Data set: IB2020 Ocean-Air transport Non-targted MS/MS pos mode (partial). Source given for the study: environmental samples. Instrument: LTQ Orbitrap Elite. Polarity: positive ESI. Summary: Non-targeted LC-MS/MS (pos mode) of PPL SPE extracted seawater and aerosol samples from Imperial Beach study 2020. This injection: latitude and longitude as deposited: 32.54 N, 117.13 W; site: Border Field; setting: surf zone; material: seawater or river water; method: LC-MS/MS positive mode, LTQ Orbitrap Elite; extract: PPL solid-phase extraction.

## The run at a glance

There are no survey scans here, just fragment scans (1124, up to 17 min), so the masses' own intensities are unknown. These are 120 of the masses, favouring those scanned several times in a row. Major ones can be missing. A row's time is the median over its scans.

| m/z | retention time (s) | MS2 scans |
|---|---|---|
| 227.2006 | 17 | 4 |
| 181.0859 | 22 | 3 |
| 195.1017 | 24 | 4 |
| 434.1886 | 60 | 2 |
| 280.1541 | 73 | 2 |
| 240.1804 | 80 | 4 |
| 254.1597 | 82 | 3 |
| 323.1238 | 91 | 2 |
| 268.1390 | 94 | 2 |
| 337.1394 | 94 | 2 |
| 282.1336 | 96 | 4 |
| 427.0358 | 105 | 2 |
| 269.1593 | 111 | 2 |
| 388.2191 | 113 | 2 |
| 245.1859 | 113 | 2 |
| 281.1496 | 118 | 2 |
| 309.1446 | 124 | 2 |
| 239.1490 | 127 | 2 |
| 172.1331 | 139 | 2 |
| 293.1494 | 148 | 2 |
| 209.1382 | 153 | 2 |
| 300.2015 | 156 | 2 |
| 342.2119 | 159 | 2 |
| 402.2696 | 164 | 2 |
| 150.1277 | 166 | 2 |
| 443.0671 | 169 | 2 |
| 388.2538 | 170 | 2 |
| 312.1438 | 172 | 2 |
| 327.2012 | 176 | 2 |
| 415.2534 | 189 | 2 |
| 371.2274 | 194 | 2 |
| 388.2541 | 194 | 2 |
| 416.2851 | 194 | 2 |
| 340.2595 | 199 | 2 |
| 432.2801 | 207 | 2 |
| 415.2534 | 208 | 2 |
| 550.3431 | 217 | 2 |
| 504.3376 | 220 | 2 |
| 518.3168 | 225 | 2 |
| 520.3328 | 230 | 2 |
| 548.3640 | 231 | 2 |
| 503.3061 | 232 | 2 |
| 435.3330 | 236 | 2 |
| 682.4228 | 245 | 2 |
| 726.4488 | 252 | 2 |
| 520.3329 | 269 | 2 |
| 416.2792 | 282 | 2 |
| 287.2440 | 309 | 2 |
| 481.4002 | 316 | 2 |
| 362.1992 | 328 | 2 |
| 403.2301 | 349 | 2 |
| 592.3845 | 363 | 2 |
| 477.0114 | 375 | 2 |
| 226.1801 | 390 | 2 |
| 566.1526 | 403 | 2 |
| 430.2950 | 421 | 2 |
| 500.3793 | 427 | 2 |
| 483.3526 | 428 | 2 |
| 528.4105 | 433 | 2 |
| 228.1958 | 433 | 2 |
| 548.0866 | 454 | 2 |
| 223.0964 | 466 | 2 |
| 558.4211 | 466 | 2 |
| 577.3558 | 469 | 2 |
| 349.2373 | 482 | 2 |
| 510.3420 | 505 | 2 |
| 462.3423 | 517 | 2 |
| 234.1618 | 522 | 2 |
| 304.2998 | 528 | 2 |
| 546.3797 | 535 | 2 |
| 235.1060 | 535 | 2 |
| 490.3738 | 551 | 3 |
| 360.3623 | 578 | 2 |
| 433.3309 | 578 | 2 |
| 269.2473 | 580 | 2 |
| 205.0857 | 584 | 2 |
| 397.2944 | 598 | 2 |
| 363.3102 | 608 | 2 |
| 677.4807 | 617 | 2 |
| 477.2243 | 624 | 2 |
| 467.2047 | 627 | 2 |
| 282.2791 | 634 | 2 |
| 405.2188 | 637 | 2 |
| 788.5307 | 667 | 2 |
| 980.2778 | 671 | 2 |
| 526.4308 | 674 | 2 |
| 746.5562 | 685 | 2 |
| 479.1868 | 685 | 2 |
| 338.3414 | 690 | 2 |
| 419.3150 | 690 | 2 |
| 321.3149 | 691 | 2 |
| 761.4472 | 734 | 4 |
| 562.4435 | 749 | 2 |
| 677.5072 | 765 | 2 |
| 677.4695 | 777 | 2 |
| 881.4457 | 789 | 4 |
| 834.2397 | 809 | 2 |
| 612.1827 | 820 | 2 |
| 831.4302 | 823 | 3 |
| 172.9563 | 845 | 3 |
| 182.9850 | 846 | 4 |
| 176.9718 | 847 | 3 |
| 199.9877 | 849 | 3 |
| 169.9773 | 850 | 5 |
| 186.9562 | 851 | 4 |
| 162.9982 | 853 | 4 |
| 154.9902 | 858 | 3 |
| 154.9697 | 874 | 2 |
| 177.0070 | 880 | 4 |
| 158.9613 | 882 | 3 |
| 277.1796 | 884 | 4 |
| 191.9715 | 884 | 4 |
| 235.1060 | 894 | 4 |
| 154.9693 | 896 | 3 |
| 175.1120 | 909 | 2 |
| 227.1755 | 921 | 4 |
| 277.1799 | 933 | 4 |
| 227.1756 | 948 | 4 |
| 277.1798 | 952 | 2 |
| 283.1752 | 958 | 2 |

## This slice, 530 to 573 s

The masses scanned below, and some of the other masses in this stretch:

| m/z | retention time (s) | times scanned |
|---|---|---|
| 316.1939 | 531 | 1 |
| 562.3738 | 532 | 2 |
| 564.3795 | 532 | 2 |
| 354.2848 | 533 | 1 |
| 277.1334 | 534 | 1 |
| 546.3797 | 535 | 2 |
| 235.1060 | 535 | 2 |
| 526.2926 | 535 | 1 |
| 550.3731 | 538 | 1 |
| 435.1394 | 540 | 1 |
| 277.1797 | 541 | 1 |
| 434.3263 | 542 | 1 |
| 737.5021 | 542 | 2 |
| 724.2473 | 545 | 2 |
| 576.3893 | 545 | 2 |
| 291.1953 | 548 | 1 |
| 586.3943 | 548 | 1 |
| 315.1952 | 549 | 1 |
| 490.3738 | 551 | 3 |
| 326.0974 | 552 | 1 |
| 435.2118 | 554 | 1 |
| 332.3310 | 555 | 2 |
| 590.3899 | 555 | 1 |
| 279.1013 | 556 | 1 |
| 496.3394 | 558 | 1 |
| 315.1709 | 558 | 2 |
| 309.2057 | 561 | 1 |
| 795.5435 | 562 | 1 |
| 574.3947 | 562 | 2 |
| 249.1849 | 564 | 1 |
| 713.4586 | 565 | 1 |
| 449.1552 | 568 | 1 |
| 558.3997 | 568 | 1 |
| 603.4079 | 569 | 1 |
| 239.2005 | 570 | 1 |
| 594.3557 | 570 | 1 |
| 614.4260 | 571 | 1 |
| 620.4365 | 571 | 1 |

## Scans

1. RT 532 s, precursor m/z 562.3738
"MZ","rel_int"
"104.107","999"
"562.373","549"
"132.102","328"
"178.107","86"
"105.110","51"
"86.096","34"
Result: [M+H]+ of C32H51NO7; a weak lead is LDGCC 22:6, CCC=CCC=CCC=CCC=CCC=CCC=CCCC(=O)OCC(O)COC(OCC[N+](C)(C)C)C(=O)[O-] or something close to it. (p = 0.66).
Peak assignments: 104.107 C5H14NO+; 132.102 C6H14NO2+; 178.107 C7H16NO4+; 562.373 C32H52NO7+ precursor

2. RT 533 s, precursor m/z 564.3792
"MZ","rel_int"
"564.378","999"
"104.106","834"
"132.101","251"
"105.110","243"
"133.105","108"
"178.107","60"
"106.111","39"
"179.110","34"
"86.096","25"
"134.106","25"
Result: Fragments with one fitting formula: 132.101 C6H14NO2+, 104.106 C5H14NO+. Possible markers: 104.106 (choline). Formula candidates: C34H50N3O4+, score 0.16.

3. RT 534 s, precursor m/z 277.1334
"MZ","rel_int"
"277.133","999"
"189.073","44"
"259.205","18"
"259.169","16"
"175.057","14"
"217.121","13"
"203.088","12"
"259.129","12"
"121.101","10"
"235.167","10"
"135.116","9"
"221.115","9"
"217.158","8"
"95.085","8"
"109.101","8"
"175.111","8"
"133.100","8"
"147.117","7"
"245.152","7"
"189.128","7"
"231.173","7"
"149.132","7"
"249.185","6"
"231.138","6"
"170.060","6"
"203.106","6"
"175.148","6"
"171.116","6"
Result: Fragments with one fitting formula: 171.116 C13H15+, 149.132 C11H17+, 135.116 C10H15+, 133.100 C10H13+, 121.101 C9H13+, 109.101 C8H13+, 95.085 C7H11+.

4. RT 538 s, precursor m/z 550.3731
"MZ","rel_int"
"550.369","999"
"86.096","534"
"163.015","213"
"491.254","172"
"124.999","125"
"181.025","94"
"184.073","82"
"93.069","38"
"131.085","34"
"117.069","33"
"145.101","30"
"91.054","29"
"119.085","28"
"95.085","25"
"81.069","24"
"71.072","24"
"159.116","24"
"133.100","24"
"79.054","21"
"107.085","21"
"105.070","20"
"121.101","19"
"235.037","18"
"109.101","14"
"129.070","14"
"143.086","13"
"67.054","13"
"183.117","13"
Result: Fragments with one fitting formula: 145.101 C11H13+, 131.085 C10H11+, 119.085 C9H11+, 117.069 C9H9+, 93.069 C7H9+, 91.054 C7H7+, 86.096 C5H12N+.

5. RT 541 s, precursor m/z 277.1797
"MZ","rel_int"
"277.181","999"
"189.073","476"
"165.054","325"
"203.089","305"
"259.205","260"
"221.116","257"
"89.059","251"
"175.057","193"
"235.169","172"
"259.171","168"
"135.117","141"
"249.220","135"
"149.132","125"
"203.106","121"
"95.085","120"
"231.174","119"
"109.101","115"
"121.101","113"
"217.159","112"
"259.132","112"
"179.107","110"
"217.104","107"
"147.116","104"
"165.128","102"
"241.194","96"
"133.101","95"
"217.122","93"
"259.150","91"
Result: The ion is C17H25O3+. (p = 0.98).
Peak assignments: 95.085 C7H11+; 109.101 C8H13+; 121.101 C9H13+; 133.101 C10H13+; 135.117 C10H15+; 147.116 C11H15+; 149.132 C11H17+; 165.054 C9H9O3+; 165.128 C11H17O+; 179.107 C11H15O2+; 203.106 C13H15O2+; 221.116 C13H17O3+; 231.174 C16H23O+; 235.169 C15H23O2+; 277.181 C17H25O3+ precursor

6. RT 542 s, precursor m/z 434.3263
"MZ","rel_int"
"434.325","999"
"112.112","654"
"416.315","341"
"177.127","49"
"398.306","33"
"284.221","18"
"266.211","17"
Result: The ion is C26H44NO4+. (p = 1.00). Likely class: Steroids and steroid derivatives.
Peak assignments: 112.112 C7H14N+; 177.127 C12H17O+; 416.315 C26H42NO3+; 434.325 C26H44NO4+ precursor

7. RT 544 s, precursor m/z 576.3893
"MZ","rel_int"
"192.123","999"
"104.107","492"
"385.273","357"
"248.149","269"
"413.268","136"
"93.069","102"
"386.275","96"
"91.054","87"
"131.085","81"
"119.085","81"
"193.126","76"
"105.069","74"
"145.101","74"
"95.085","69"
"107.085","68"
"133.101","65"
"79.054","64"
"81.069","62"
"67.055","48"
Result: Tentative composition C33H54NO7+. (p = 0.82).
Peak assignments: 67.055 C5H7+; 79.054 C6H7+; 81.069 C6H9+; 91.054 C7H7+; 93.069 C7H9+; 95.085 C7H11+; 104.107 C5H14NO+; 105.069 C8H9+; 107.085 C8H11+; 119.085 C9H11+; 131.085 C10H11+; 133.101 C10H13+; 145.101 C11H13+; 192.123 C8H18NO4+; 248.149 C11H22NO5+; 385.273 C25H37O3+; 413.268 C26H37O4+

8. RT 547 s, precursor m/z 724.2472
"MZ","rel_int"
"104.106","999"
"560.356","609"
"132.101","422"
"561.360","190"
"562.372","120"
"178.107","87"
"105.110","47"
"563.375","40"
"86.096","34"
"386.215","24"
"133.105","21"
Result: Fragments with one fitting formula: 132.101 C6H14NO2+, 104.106 C5H14NO+. Possible markers: 104.106 (choline).

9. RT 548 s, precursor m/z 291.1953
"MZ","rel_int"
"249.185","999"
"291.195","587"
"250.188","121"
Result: The ion is C18H27O3+. A better scan would help confirm this. (p = 0.98).
Peak assignments: 249.185 C16H25O2+; 291.195 C18H27O3+ precursor

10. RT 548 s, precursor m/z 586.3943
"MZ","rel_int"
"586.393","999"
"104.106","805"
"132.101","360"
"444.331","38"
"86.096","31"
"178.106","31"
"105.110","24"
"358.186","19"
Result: Formula candidates: C31H56NO9+, score 0.78. Assuming C31H56NO9+: assigned ions: 444.331 C24H46NO6+, 132.101 C6H14NO2+, 104.106 C5H14NO+.

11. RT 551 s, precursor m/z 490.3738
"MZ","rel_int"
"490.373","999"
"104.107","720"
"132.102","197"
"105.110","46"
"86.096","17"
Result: Likely LDGCC 16:0, CCCCCCCCCCCCCCCC(=O)OCC(O)COC(OCC[N+](C)(C)C)C(=O)[O-] or a close isomer (C26H51NO7, [M+H]+). (p = 0.84).
Peak assignments: 104.107 C5H14NO+; 132.102 C6H14NO2+; 490.373 C26H52NO7+ precursor

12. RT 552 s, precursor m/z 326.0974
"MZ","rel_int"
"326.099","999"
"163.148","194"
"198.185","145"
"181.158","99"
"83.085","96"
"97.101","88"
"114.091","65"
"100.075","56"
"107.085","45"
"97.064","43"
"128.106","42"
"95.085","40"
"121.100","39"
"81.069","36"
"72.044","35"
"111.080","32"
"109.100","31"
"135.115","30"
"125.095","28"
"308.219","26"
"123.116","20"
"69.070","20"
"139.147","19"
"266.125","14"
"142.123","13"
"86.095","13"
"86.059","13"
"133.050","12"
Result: Fragments with one fitting formula: 133.050 C6H5N4+, 128.106 C7H14NO+, 125.095 C8H13O+, 123.116 C9H15+, 121.100 C9H13+, 114.091 C6H12NO+, 111.080 C7H11O+, 109.100 C8H13+, 107.085 C8H11+, 100.075 C5H10NO+, 97.101 C7H13+, 97.064 C6H9O+, 95.085 C7H11+, 86.059 C4H8NO+, 83.085 C6H11+, 81.069 C6H9+, 72.044 C3H6NO+, 69.070 C5H9+.

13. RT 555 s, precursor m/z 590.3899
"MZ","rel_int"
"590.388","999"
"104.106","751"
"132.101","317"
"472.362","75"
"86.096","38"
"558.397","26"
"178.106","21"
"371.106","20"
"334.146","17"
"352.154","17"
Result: Fragments with one fitting formula: 132.101 C6H14NO2+, 104.106 C5H14NO+, 86.096 C5H12N+. Possible markers: 104.106 (choline). Formula candidates: C30H56NO10+, score 0.83.

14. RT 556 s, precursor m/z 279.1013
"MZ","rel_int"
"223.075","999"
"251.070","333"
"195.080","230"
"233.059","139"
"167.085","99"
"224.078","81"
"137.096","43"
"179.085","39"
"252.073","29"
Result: The ion is C18H15O3+. (p = 1.00).
Peak assignments: 167.085 C13H11+; 195.080 C14H11O+; 223.075 C15H11O2+; 233.059 C16H9O2+; 251.070 C16H11O3+

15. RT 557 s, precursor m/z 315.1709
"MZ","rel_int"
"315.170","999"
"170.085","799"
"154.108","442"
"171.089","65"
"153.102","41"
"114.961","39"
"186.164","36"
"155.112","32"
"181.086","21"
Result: Fragments with one fitting formula: 154.108 C6H12N5+, 153.102 C8H13N2O+.

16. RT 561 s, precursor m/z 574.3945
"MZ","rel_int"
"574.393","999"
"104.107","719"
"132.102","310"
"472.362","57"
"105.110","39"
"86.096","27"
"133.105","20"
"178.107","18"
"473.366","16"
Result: Formula candidates: C30H56NO9+, score 0.81. Assuming C30H56NO9+: fragment formulas: 472.362 C26H50NO6+, 132.102 C6H14NO2+, 104.107 C5H14NO+.

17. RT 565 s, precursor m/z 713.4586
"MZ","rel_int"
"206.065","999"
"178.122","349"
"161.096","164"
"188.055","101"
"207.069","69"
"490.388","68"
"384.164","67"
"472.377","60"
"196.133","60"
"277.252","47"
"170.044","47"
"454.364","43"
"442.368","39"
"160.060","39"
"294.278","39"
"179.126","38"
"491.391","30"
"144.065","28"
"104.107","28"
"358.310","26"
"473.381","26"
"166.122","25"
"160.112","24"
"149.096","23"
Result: Tentative composition C37H65N2O11+. (p = 0.79).
Peak assignments: 161.096 C11H13O+; 170.044 C7H8NO4+; 178.122 C11H16NO+; 188.055 C7H10NO5+; 196.133 C11H18NO2+; 206.065 C7H12NO6+; 277.252 C19H33O+; 384.164 C18H26NO8+; 472.377 C30H50NO3+; 490.388 C30H52NO4+

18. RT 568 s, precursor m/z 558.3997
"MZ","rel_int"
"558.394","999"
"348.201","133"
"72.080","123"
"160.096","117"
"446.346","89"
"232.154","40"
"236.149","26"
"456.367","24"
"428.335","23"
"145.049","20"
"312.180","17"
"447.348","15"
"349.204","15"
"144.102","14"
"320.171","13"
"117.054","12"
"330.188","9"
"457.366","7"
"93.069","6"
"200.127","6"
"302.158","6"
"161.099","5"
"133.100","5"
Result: Tentative composition C30H56NO8+. This ion alone may not settle the call. (p = 0.66).
Peak assignments: 72.080 C4H10N+; 93.069 C7H9+; 117.054 C5H9O3+; 144.102 C7H14NO2+; 145.049 C6H9O4+; 160.096 C7H14NO3+; 200.127 C10H18NO3+; 232.154 C11H22NO4+; 236.149 C10H22NO5+; 302.158 C14H24NO6+; 312.180 C16H26NO5+; 348.201 C16H30NO7+; 428.335 C24H46NO5+; 446.346 C24H48NO6+; 456.367 C26H50NO5+; 558.394 C30H56NO8+ precursor

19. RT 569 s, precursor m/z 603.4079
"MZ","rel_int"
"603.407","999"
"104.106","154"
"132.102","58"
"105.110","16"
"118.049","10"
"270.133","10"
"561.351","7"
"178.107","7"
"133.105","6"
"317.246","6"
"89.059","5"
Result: The ion is C30H60NaO10+. This ion alone may not settle the call.

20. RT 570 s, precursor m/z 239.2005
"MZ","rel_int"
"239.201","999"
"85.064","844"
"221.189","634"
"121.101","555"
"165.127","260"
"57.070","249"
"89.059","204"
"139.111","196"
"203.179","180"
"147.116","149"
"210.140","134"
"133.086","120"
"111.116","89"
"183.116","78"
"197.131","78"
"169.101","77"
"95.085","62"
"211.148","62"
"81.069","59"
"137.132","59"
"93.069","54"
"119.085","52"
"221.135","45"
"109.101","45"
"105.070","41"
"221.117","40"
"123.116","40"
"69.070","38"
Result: The ion is C15H27O2+. (p = 1.00).
Peak assignments: 57.070 C4H9+; 69.070 C5H9+; 81.069 C6H9+; 85.064 C5H9O+; 93.069 C7H9+; 95.085 C7H11+; 105.070 C8H9+; 109.101 C8H13+; 111.116 C8H15+; 119.085 C9H11+; 121.101 C9H13+; 123.116 C9H15+; 137.132 C10H17+; 139.111 C9H15O+; 165.127 C11H17O+; 203.179 C15H23+; 221.189 C15H25O+; 239.201 C15H27O2+ precursor

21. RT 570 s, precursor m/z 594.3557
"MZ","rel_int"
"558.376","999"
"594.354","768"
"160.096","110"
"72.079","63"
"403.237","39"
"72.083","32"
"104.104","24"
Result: Mass differences fit HCl to 558.376. Fragments with one fitting formula: 160.096 C7H14NO3+.

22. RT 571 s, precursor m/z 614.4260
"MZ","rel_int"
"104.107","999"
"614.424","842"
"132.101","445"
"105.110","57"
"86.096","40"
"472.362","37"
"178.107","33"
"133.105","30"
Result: Fragments with one fitting formula: 132.101 C6H14NO2+, 104.107 C5H14NO+. Possible markers: 104.107 (choline). Formula candidates: C33H60NO9+, score 0.78.

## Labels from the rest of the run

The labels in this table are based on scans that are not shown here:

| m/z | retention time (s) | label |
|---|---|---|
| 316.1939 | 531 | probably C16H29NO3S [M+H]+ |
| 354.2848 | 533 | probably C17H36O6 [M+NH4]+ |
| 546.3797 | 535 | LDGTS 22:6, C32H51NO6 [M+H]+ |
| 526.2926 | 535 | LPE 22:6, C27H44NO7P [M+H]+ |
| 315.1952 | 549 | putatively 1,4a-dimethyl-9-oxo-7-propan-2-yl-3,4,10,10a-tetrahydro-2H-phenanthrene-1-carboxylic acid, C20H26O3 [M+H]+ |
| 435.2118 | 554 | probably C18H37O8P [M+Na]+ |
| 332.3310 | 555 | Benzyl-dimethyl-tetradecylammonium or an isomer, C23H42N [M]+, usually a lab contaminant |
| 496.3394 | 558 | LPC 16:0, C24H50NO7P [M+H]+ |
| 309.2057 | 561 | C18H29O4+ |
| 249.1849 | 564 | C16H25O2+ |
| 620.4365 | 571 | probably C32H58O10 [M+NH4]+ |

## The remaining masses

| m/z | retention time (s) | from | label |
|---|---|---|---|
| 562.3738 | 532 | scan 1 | tentatively LDGCC 22:6 or an isomer, C32H51NO7 [M+H]+ |
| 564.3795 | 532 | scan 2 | unknown |
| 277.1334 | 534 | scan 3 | unknown |
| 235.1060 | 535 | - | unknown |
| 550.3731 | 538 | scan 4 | unknown |
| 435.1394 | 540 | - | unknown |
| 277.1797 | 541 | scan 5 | C17H25O3+ |
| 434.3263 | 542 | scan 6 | C26H44NO4+ |
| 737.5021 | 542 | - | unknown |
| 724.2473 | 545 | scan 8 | unknown |
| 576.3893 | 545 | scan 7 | tentatively C33H54NO7+ |
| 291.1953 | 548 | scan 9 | probably C18H27O3+ |
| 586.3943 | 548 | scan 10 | unknown |
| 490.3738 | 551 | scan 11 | likely LDGCC 16:0 or an isomer, C26H51NO7 [M+H]+ |
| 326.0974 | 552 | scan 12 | unknown |
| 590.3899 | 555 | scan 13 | unknown |
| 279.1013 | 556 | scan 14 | C18H15O3+ |
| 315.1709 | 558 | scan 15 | unknown |
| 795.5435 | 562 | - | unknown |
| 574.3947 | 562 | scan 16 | unknown |
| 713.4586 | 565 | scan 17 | tentatively C37H65N2O11+ |
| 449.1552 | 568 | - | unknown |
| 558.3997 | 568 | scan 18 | tentatively C30H56NO8+ |
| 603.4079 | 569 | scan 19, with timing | probably C30H60NaO10+, though it may just be [M+H]+ of the molecule that gives 620.4365 (C32H58O10) |
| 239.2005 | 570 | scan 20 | C15H27O2+ |
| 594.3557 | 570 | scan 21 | unknown |
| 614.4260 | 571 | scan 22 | unknown |